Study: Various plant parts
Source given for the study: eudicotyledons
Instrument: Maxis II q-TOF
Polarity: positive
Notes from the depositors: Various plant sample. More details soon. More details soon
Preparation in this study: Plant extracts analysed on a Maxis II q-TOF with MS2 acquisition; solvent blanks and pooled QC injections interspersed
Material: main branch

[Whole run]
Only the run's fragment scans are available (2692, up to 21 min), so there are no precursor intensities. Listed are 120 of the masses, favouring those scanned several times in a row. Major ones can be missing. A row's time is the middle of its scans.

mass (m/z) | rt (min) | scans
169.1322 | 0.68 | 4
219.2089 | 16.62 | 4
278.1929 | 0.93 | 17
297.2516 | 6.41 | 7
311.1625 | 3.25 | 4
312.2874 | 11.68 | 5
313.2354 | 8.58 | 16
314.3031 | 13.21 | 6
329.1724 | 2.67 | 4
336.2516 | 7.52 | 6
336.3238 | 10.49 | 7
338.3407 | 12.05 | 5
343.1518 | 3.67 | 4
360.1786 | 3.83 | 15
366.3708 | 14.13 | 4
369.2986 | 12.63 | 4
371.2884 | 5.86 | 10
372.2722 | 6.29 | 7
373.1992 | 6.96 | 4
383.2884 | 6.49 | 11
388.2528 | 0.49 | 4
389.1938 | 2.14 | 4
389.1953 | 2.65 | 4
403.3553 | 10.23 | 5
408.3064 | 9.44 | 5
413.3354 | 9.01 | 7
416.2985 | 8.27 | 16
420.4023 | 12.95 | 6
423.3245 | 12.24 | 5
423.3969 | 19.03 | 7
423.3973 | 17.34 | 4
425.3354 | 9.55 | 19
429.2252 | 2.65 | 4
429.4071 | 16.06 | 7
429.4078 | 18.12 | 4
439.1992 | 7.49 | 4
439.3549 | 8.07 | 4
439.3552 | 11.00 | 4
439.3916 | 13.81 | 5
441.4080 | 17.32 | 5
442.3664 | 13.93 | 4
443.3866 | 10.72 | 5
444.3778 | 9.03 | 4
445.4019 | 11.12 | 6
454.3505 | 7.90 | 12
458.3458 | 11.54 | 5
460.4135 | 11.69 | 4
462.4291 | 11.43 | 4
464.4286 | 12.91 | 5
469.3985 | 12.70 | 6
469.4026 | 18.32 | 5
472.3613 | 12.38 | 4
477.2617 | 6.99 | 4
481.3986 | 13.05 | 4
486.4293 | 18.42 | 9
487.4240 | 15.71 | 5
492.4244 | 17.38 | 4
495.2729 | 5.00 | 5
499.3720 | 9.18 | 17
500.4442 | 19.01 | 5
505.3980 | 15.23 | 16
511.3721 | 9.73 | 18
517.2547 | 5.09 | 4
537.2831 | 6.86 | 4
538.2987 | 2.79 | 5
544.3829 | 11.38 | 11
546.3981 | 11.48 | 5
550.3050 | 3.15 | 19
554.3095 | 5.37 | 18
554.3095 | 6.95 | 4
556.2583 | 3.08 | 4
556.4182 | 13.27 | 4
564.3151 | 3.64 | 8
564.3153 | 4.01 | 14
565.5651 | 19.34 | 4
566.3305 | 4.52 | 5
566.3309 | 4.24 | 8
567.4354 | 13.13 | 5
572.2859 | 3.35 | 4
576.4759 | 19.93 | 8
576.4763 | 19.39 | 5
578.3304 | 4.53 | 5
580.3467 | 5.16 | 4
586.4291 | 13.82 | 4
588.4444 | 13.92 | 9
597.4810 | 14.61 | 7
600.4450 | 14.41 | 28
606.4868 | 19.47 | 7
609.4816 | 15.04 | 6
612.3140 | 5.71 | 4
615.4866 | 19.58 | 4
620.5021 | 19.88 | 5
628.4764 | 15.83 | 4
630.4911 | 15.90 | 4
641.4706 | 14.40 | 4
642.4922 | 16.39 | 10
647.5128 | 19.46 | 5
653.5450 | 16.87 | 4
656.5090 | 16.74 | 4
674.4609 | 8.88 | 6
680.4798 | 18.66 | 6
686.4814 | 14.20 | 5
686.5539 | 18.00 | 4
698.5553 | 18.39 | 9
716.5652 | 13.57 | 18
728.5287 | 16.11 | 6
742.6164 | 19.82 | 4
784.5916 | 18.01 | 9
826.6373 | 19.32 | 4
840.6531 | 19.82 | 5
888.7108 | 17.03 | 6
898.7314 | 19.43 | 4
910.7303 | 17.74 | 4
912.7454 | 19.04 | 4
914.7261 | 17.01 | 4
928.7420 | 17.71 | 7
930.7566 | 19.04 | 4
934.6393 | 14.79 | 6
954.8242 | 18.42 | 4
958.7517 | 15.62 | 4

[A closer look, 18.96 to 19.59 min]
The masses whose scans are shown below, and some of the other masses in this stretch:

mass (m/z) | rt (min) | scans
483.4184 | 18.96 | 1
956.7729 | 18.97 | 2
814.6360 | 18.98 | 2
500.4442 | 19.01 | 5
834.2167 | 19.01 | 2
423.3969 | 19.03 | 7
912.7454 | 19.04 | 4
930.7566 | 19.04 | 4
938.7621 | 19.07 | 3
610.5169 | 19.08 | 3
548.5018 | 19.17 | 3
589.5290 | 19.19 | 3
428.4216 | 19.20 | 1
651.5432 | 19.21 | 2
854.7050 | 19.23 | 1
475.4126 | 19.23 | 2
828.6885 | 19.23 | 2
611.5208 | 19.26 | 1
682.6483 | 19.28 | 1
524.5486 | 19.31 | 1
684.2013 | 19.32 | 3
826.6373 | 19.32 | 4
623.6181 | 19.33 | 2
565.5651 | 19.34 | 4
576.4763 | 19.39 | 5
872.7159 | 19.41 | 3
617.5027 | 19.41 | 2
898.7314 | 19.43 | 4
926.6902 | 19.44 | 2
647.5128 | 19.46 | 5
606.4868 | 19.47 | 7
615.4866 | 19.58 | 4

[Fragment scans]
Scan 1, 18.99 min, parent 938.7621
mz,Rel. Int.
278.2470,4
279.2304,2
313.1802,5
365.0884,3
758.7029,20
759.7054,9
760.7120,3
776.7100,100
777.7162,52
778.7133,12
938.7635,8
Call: Neutral losses: C6H10O5 to 776.7100, C6H12O6 to 758.7029.

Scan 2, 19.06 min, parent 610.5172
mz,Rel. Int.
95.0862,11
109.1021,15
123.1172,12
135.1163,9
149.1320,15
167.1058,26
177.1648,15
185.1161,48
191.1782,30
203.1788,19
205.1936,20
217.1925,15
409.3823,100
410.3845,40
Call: Likely formula C40H64O3 ([M+NH4]+, ion C40H68NO3+). (p = 0.92). Class: Prenol lipids.
Peak formulas, by exact mass: 95.0862 C7H11+; 109.1021 C8H13+; 123.1172 C9H15+; 135.1163 C10H15+; 149.1320 C11H17+; 167.1058 C10H15O2+; 177.1648 C13H21+; 185.1161 C10H17O3+; 191.1782 C14H23+; 203.1788 C15H23+; 205.1936 C15H25+; 217.1925 C16H25+; 409.3823 C30H49+

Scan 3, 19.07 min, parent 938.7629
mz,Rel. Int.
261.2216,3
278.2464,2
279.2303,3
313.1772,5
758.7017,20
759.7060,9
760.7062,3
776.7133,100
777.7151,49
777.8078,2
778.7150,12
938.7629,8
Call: Neutral losses: C6H10O5 to 776.7133, C6H12O6 to 758.7017.

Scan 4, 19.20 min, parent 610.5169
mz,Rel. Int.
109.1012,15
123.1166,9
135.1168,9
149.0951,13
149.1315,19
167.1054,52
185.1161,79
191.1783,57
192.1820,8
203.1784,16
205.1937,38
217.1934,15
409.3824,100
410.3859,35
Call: Likely formula C40H64O3 ([M+NH4]+, ion C40H68NO3+). (p = 0.92).
Peak formulas, by exact mass: 109.1012 C8H13+; 123.1166 C9H15+; 135.1168 C10H15+; 149.0951 C10H13O+; 149.1315 C11H17+; 167.1054 C10H15O2+; 185.1161 C10H17O3+; 191.1783 C14H23+; 203.1784 C15H23+; 205.1937 C15H25+; 217.1934 C16H25+; 409.3824 C30H49+

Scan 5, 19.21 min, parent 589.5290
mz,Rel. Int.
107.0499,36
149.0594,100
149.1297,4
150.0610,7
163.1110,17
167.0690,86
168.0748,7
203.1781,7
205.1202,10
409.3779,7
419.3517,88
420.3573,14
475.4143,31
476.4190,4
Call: The ion is C37H69N2O3+. Another ion of the same compound would help confirm this. (p = 0.95).
Peak formulas, by exact mass: 107.0499 C7H7O+; 149.0594 C9H9O2+; 149.1297 C6H17N2O2+; 163.1110 C11H15O+; 167.0690 C9H11O3+; 203.1781 C15H23+; 205.1202 C13H17O2+; 409.3779 C25H49N2O2+; 419.3517 C27H47O3+; 475.4143 C31H55O3+

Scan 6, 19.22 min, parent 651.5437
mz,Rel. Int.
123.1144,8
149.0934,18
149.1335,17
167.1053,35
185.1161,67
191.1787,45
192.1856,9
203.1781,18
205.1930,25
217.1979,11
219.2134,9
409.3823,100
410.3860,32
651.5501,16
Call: The ion is C42H71N2O3+. Another ion of the same compound would help confirm this. (p = 0.92).
Peak formulas, by exact mass: 149.0934 C5H13N2O3+; 149.1335 C11H17+; 167.1053 C10H15O2+; 185.1161 C10H17O3+; 191.1787 C14H23+; 203.1781 C15H23+; 651.5501 precursor

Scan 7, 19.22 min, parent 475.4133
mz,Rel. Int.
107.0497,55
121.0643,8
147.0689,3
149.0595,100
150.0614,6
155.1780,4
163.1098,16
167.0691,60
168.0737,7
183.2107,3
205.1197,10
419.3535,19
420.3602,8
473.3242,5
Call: Likely formula C31H54O3 ([M+H]+, ion C31H55O3+). (p = 0.96). Class: Fatty Acyls.
Candidates for C31H54O3 [M+H]+, with the chance of each: octadecyl 3-(3-tert-butyl-4-hydroxyphenyl)propanoate, CCCCCCCCCCCCCCCCCCOC(=O)CCc1ccc(O)c(C(C)(C)C)c1 60%; tetradecyl 3-(3,5-ditert-butyl-4-hydroxyphenyl)propanoate, CCCCCCCCCCCCCCOC(=O)CCc1cc(C(C)(C)C)c(O)c(C(C)(C)C)c1 4%; not listed 36%
Peak formulas, by exact mass: 107.0497 C7H7O+; 121.0643 C8H9O+; 149.0595 C9H9O2+; 155.1780 C11H23+; 163.1098 C11H15O+; 167.0691 C9H11O3+; 205.1197 C13H17O2+; 419.3535 C27H47O3+ (C4H8 lost)

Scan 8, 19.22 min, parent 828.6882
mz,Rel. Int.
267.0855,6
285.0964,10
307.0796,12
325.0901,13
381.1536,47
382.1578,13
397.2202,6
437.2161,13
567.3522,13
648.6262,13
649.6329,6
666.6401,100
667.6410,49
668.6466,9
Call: Neutral losses: C6H10O5 to 666.6401, C6H12O6 to 648.6262.

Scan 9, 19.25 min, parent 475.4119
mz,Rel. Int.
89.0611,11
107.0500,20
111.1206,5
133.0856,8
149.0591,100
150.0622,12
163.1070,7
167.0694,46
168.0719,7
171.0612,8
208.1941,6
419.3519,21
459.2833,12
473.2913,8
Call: [M+H]+ of C31H54O3; a weak lead is octadecyl 3-(3-tert-butyl-4-hydroxyphenyl)propanoate, CCCCCCCCCCCCCCCCCCOC(=O)CCc1ccc(O)c(C(C)(C)C)c1 or something close to it. (p = 0.66). Class: Fatty Acyls. This scan alone may not settle the call.
Peak formulas, by exact mass: 107.0500 C7H7O+; 149.0591 C9H9O2+; 167.0694 C9H11O3+; 419.3519 C27H47O3+ (C4H8 lost)

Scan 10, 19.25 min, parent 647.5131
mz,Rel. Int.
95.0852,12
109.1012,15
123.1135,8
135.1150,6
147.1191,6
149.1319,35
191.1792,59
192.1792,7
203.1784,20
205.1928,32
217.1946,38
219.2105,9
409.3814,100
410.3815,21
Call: The ion is C42H67N2O3+. Another ion of the same compound would help confirm this. (p = 0.93).
Peak formulas, by exact mass: 95.0852 C7H11+; 109.1012 C8H13+; 135.1150 C10H15+; 149.1319 C11H17+; 191.1792 C14H23+; 203.1784 C15H23+; 217.1946 C16H25+; 219.2105 C16H27+; 410.3815 C29H48N+

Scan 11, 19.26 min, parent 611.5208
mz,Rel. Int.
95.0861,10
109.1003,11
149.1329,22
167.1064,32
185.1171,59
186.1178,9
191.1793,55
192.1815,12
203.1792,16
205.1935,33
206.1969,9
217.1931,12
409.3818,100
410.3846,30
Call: Likely formula C40H64O3 ([M+NH4]+, ion C40H68NO3+). The selected precursor is its M+1 isotope peak. (p = 0.81)

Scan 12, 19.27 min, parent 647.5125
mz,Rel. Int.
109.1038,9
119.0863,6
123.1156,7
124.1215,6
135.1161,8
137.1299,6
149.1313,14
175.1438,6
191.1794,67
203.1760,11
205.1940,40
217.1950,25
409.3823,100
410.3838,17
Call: The ion is C42H67N2O3+. Another ion of the same compound would help confirm this. (p = 0.94).
Peak formulas, by exact mass: 119.0863 C9H11+; 123.1156 C9H15+; 135.1161 C10H15+; 149.1313 C11H17+; 175.1438 C8H19N2O2+; 191.1794 C14H23+; 203.1760 C10H23N2O2+; 205.1940 C15H25+; 217.1950 C16H25+

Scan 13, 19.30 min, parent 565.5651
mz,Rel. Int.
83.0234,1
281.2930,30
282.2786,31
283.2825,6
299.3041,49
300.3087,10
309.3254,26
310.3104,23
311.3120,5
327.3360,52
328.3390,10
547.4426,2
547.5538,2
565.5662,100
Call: The ion is C36H73N2O2+. (p = 1.00).
Peak formulas, by exact mass: 281.2930 C18H37N2+; 282.2786 C18H36NO+; 299.3041 C18H39N2O+; 309.3254 C20H41N2+; 310.3104 C20H40NO+; 327.3360 C20H43N2O+; 565.5662 precursor

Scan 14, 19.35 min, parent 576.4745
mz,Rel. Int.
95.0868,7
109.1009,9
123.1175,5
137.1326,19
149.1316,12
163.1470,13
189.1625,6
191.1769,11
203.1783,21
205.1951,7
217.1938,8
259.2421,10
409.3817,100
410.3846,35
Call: Likely formula C39H58O2 ([M+NH4]+, ion C39H62NO2+). (p = 0.82). Class: Prenol lipids.
Peak formulas, by exact mass: 95.0868 C7H11+; 109.1009 C8H13+; 123.1175 C9H15+; 137.1326 C10H17+; 149.1316 C11H17+; 163.1470 C12H19+; 189.1625 C14H21+; 191.1769 C14H23+; 203.1783 C15H23+; 205.1951 C15H25+; 217.1938 C16H25+; 259.2421 C19H31+; 409.3817 C30H49+

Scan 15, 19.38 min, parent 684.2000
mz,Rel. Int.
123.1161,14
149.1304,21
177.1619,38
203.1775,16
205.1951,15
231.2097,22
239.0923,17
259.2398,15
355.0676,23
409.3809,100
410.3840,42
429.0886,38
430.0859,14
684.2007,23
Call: Unknown.

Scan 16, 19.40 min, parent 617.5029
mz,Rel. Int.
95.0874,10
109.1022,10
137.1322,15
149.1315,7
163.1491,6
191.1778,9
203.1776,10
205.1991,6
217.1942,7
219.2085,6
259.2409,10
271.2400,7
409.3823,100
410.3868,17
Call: The ion is C41H65N2O2+. Another ion of the same compound would help confirm this. (p = 0.90).
Peak formulas, by exact mass: 109.1022 C8H13+; 137.1322 C10H17+; 149.1315 C11H17+; 163.1491 C12H19+; 191.1778 C14H23+; 203.1776 C15H23+; 217.1942 C16H25+; 259.2409 C19H31+

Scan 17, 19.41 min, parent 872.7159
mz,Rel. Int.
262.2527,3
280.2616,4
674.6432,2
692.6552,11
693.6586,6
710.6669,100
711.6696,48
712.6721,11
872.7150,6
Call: The ion is C50H98NO10+. (p = 0.96). Class: Sphingolipids.
Peak formulas, by exact mass: 280.2616 C18H34NO+; 692.6552 C44H86NO4+; 710.6669 C44H88NO5+; 872.7150 precursor

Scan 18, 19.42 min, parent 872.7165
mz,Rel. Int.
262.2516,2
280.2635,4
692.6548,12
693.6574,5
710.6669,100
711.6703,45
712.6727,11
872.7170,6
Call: The ion is C50H98NO10+. (p = 0.96).
Peak formulas, by exact mass: 280.2635 C18H34NO+; 692.6548 C44H86NO4+; 710.6669 C44H88NO5+; 872.7170 precursor

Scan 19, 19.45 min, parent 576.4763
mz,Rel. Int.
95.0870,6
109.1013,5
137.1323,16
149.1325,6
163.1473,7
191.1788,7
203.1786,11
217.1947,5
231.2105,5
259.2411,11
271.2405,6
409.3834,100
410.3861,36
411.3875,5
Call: Likely formula C39H58O2 ([M+NH4]+, ion C39H62NO2+). (p = 0.82). Class: Prenol lipids.
Peak formulas, by exact mass: 95.0870 C7H11+; 109.1013 C8H13+; 137.1323 C10H17+; 149.1325 C11H17+; 163.1473 C12H19+; 191.1788 C14H23+; 203.1786 C15H23+; 217.1947 C16H25+; 231.2105 C17H27+; 259.2411 C19H31+; 271.2405 C20H31+; 409.3834 C30H49+

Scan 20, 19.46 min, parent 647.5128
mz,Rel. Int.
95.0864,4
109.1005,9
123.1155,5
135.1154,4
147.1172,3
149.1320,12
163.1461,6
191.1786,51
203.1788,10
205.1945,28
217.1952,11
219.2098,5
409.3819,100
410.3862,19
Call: The ion is C42H67N2O3+. Another ion of the same compound would help confirm this. (p = 0.92).
Peak formulas, by exact mass: 109.1005 C8H13+; 123.1155 C9H15+; 149.1320 C11H17+; 163.1461 C12H19+; 191.1786 C14H23+; 203.1788 C15H23+; 205.1945 C15H25+; 217.1952 C16H25+; 219.2098 C16H27+

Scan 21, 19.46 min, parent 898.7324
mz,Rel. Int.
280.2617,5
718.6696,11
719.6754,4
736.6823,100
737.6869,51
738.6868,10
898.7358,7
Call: Tentatively the lipid HexCer 46:2;O4 (C52H99NO10, [M+H]+). (p = 0.50).
Peak formulas, by exact mass: 280.2617 C18H34NO+; 718.6696 C46H88NO4+; 736.6823 C46H90NO5+; 898.7358 precursor

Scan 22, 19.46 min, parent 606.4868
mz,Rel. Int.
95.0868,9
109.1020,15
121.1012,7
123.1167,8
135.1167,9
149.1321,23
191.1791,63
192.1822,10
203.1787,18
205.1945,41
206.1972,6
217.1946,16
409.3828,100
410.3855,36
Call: Likely formula C40H60O3 ([M+NH4]+, ion C40H64NO3+). (p = 0.90). Class: Prenol lipids.
Peak formulas, by exact mass: 95.0868 C7H11+; 109.1020 C8H13+; 121.1012 C9H13+; 123.1167 C9H15+; 135.1167 C10H15+; 149.1321 C11H17+; 191.1791 C14H23+; 203.1787 C15H23+; 205.1945 C15H25+; 217.1946 C16H25+; 409.3828 C30H49+

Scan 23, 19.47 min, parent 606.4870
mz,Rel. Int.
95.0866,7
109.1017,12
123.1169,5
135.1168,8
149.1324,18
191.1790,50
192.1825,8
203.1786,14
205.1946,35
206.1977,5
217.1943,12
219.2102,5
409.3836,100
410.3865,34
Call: Likely formula C40H60O3 ([M+NH4]+, ion C40H64NO3+). (p = 0.90). Class: Prenol lipids.
Peak formulas, by exact mass: 95.0866 C7H11+; 109.1017 C8H13+; 123.1169 C9H15+; 135.1168 C10H15+; 149.1324 C11H17+; 191.1790 C14H23+; 203.1786 C15H23+; 205.1946 C15H25+; 217.1943 C16H25+; 219.2102 C16H27+; 409.3836 C30H49+

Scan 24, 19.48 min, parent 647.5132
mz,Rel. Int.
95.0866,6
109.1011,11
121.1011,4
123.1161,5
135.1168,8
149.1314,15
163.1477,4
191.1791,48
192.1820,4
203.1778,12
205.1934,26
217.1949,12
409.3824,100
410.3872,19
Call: The ion is C42H67N2O3+. Another ion of the same compound would help confirm this. (p = 0.92).
Peak formulas, by exact mass: 95.0866 C7H11+; 109.1011 C8H13+; 121.1011 C9H13+; 123.1161 C9H15+; 135.1168 C10H15+; 149.1314 C11H17+; 163.1477 C12H19+; 191.1791 C14H23+; 203.1778 C15H23+; 205.1934 C15H25+; 217.1949 C16H25+

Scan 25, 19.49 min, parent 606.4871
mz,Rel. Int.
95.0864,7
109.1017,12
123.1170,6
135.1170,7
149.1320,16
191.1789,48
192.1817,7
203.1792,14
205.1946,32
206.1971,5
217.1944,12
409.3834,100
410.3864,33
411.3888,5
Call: Likely formula C40H60O3 ([M+NH4]+, ion C40H64NO3+). (p = 0.90). Class: Prenol lipids.
Peak formulas, by exact mass: 95.0864 C7H11+; 109.1017 C8H13+; 123.1170 C9H15+; 135.1170 C10H15+; 149.1320 C11H17+; 191.1789 C14H23+; 203.1792 C15H23+; 205.1946 C15H25+; 217.1944 C16H25+; 409.3834 C30H49+

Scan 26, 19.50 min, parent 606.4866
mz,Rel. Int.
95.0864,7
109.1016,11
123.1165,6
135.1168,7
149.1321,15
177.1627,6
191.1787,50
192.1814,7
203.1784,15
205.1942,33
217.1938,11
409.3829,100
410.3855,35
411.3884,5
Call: Likely formula C40H60O3 ([M+NH4]+, ion C40H64NO3+). (p = 0.90). Class: Prenol lipids.
Peak formulas, by exact mass: 95.0864 C7H11+; 109.1016 C8H13+; 123.1165 C9H15+; 135.1168 C10H15+; 149.1321 C11H17+; 177.1627 C13H21+; 191.1787 C14H23+; 203.1784 C15H23+; 205.1942 C15H25+; 217.1938 C16H25+; 409.3829 C30H49+

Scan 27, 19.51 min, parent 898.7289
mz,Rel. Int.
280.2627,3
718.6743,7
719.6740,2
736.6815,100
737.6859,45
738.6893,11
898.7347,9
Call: Tentatively the lipid HexCer 46:2;O4 (C52H99NO10, [M+H]+). (p = 0.50).
Peak formulas, by exact mass: 718.6743 C46H88NO4+; 736.6815 C46H90NO5+; 898.7347 precursor

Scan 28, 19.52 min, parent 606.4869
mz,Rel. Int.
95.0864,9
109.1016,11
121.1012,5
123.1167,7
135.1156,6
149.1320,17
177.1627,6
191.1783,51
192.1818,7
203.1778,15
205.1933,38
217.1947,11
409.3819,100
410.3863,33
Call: Likely formula C40H60O3 ([M+NH4]+, ion C40H64NO3+). (p = 0.90). Class: Prenol lipids.
Peak formulas, by exact mass: 95.0864 C7H11+; 109.1016 C8H13+; 121.1012 C9H13+; 123.1167 C9H15+; 135.1156 C10H15+; 149.1320 C11H17+; 177.1627 C13H21+; 191.1783 C14H23+; 203.1778 C15H23+; 205.1933 C15H25+; 217.1947 C16H25+; 409.3819 C30H49+

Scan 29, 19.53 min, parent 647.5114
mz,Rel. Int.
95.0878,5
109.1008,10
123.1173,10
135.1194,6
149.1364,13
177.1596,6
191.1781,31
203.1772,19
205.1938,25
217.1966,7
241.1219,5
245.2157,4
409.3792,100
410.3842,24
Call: Tentative composition C42H67N2O3+. Another ion of the same compound would help confirm this. (p = 0.90).
Peak formulas, by exact mass: 109.1008 C8H13+; 123.1173 C9H15+; 177.1596 C8H21N2O2+; 191.1781 C14H23+; 205.1938 C15H25+; 217.1966 C16H25+; 241.1219 C16H17O2+

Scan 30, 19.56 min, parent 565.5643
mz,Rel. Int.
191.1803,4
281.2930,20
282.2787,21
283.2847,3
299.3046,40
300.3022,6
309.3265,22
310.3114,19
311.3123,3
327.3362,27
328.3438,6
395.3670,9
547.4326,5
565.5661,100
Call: Likely N-[2-(hexadecanoylamino)ethyl]octadecanamide, CCCCCCCCCCCCCCCCCC(=O)NCCNC(=O)CCCCCCCCCCCCCCC or a close isomer (C36H72N2O2, [M+H]+). (p = 0.70).
Peak formulas, by exact mass: 191.1803 C14H23+; 281.2930 C18H37N2+; 282.2787 C18H36NO+; 299.3046 C18H39N2O+; 309.3265 C20H41N2+; 310.3114 C20H40NO+; 327.3362 C20H43N2O+; 395.3670 C24H47N2O2+; 565.5661 precursor

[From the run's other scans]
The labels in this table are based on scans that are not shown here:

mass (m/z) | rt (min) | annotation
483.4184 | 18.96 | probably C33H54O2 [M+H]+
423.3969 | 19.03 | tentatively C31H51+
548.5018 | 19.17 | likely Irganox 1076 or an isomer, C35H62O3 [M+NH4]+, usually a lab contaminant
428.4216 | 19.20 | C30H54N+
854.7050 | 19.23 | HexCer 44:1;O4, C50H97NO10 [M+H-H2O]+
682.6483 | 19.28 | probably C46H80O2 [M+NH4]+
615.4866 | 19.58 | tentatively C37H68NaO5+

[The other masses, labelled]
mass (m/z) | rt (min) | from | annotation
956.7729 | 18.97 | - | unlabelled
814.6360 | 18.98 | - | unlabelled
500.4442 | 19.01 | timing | probably [M+NH4]+ of the molecule that gives 483.4184 (C33H54O2)
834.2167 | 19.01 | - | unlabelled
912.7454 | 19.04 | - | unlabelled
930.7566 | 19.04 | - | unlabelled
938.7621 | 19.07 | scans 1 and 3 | unlabelled
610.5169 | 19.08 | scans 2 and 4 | probably C40H64O3 [M+NH4]+
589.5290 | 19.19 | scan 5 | probably C37H69N2O3+
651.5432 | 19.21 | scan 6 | probably C42H71N2O3+
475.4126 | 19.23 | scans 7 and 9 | tentatively octadecyl 3-(3-tert-butyl-4-hydroxyphenyl)propanoate or an isomer, C31H54O3 [M+H]+, usually a lab contaminant
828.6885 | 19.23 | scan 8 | unlabelled
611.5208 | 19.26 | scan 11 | perhaps an isotope peak of C40H68NO3+
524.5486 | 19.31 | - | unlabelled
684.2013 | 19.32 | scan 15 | unlabelled
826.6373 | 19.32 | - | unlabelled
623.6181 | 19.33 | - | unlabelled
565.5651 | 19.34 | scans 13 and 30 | likely N-[2-(hexadecanoylamino)ethyl]octadecanamide or an isomer, C36H72N2O2 [M+H]+, usually a lab contaminant
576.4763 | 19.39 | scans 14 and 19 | probably C39H58O2 [M+NH4]+
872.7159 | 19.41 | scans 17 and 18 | C50H98NO10+
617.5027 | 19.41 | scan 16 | probably C41H65N2O2+
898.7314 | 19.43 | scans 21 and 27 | tentatively HexCer 46:2;O4, C52H99NO10 [M+H]+
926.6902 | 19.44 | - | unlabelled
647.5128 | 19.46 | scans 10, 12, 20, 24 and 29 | probably C42H67N2O3+
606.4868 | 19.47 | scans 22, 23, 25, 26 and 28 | probably C40H60O3 [M+NH4]+

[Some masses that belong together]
- At 18.96 min, 2 masses probably come from one molecule, C33H54O2: 483.4184 [M+H]+ and 500.4442 [M+NH4]+.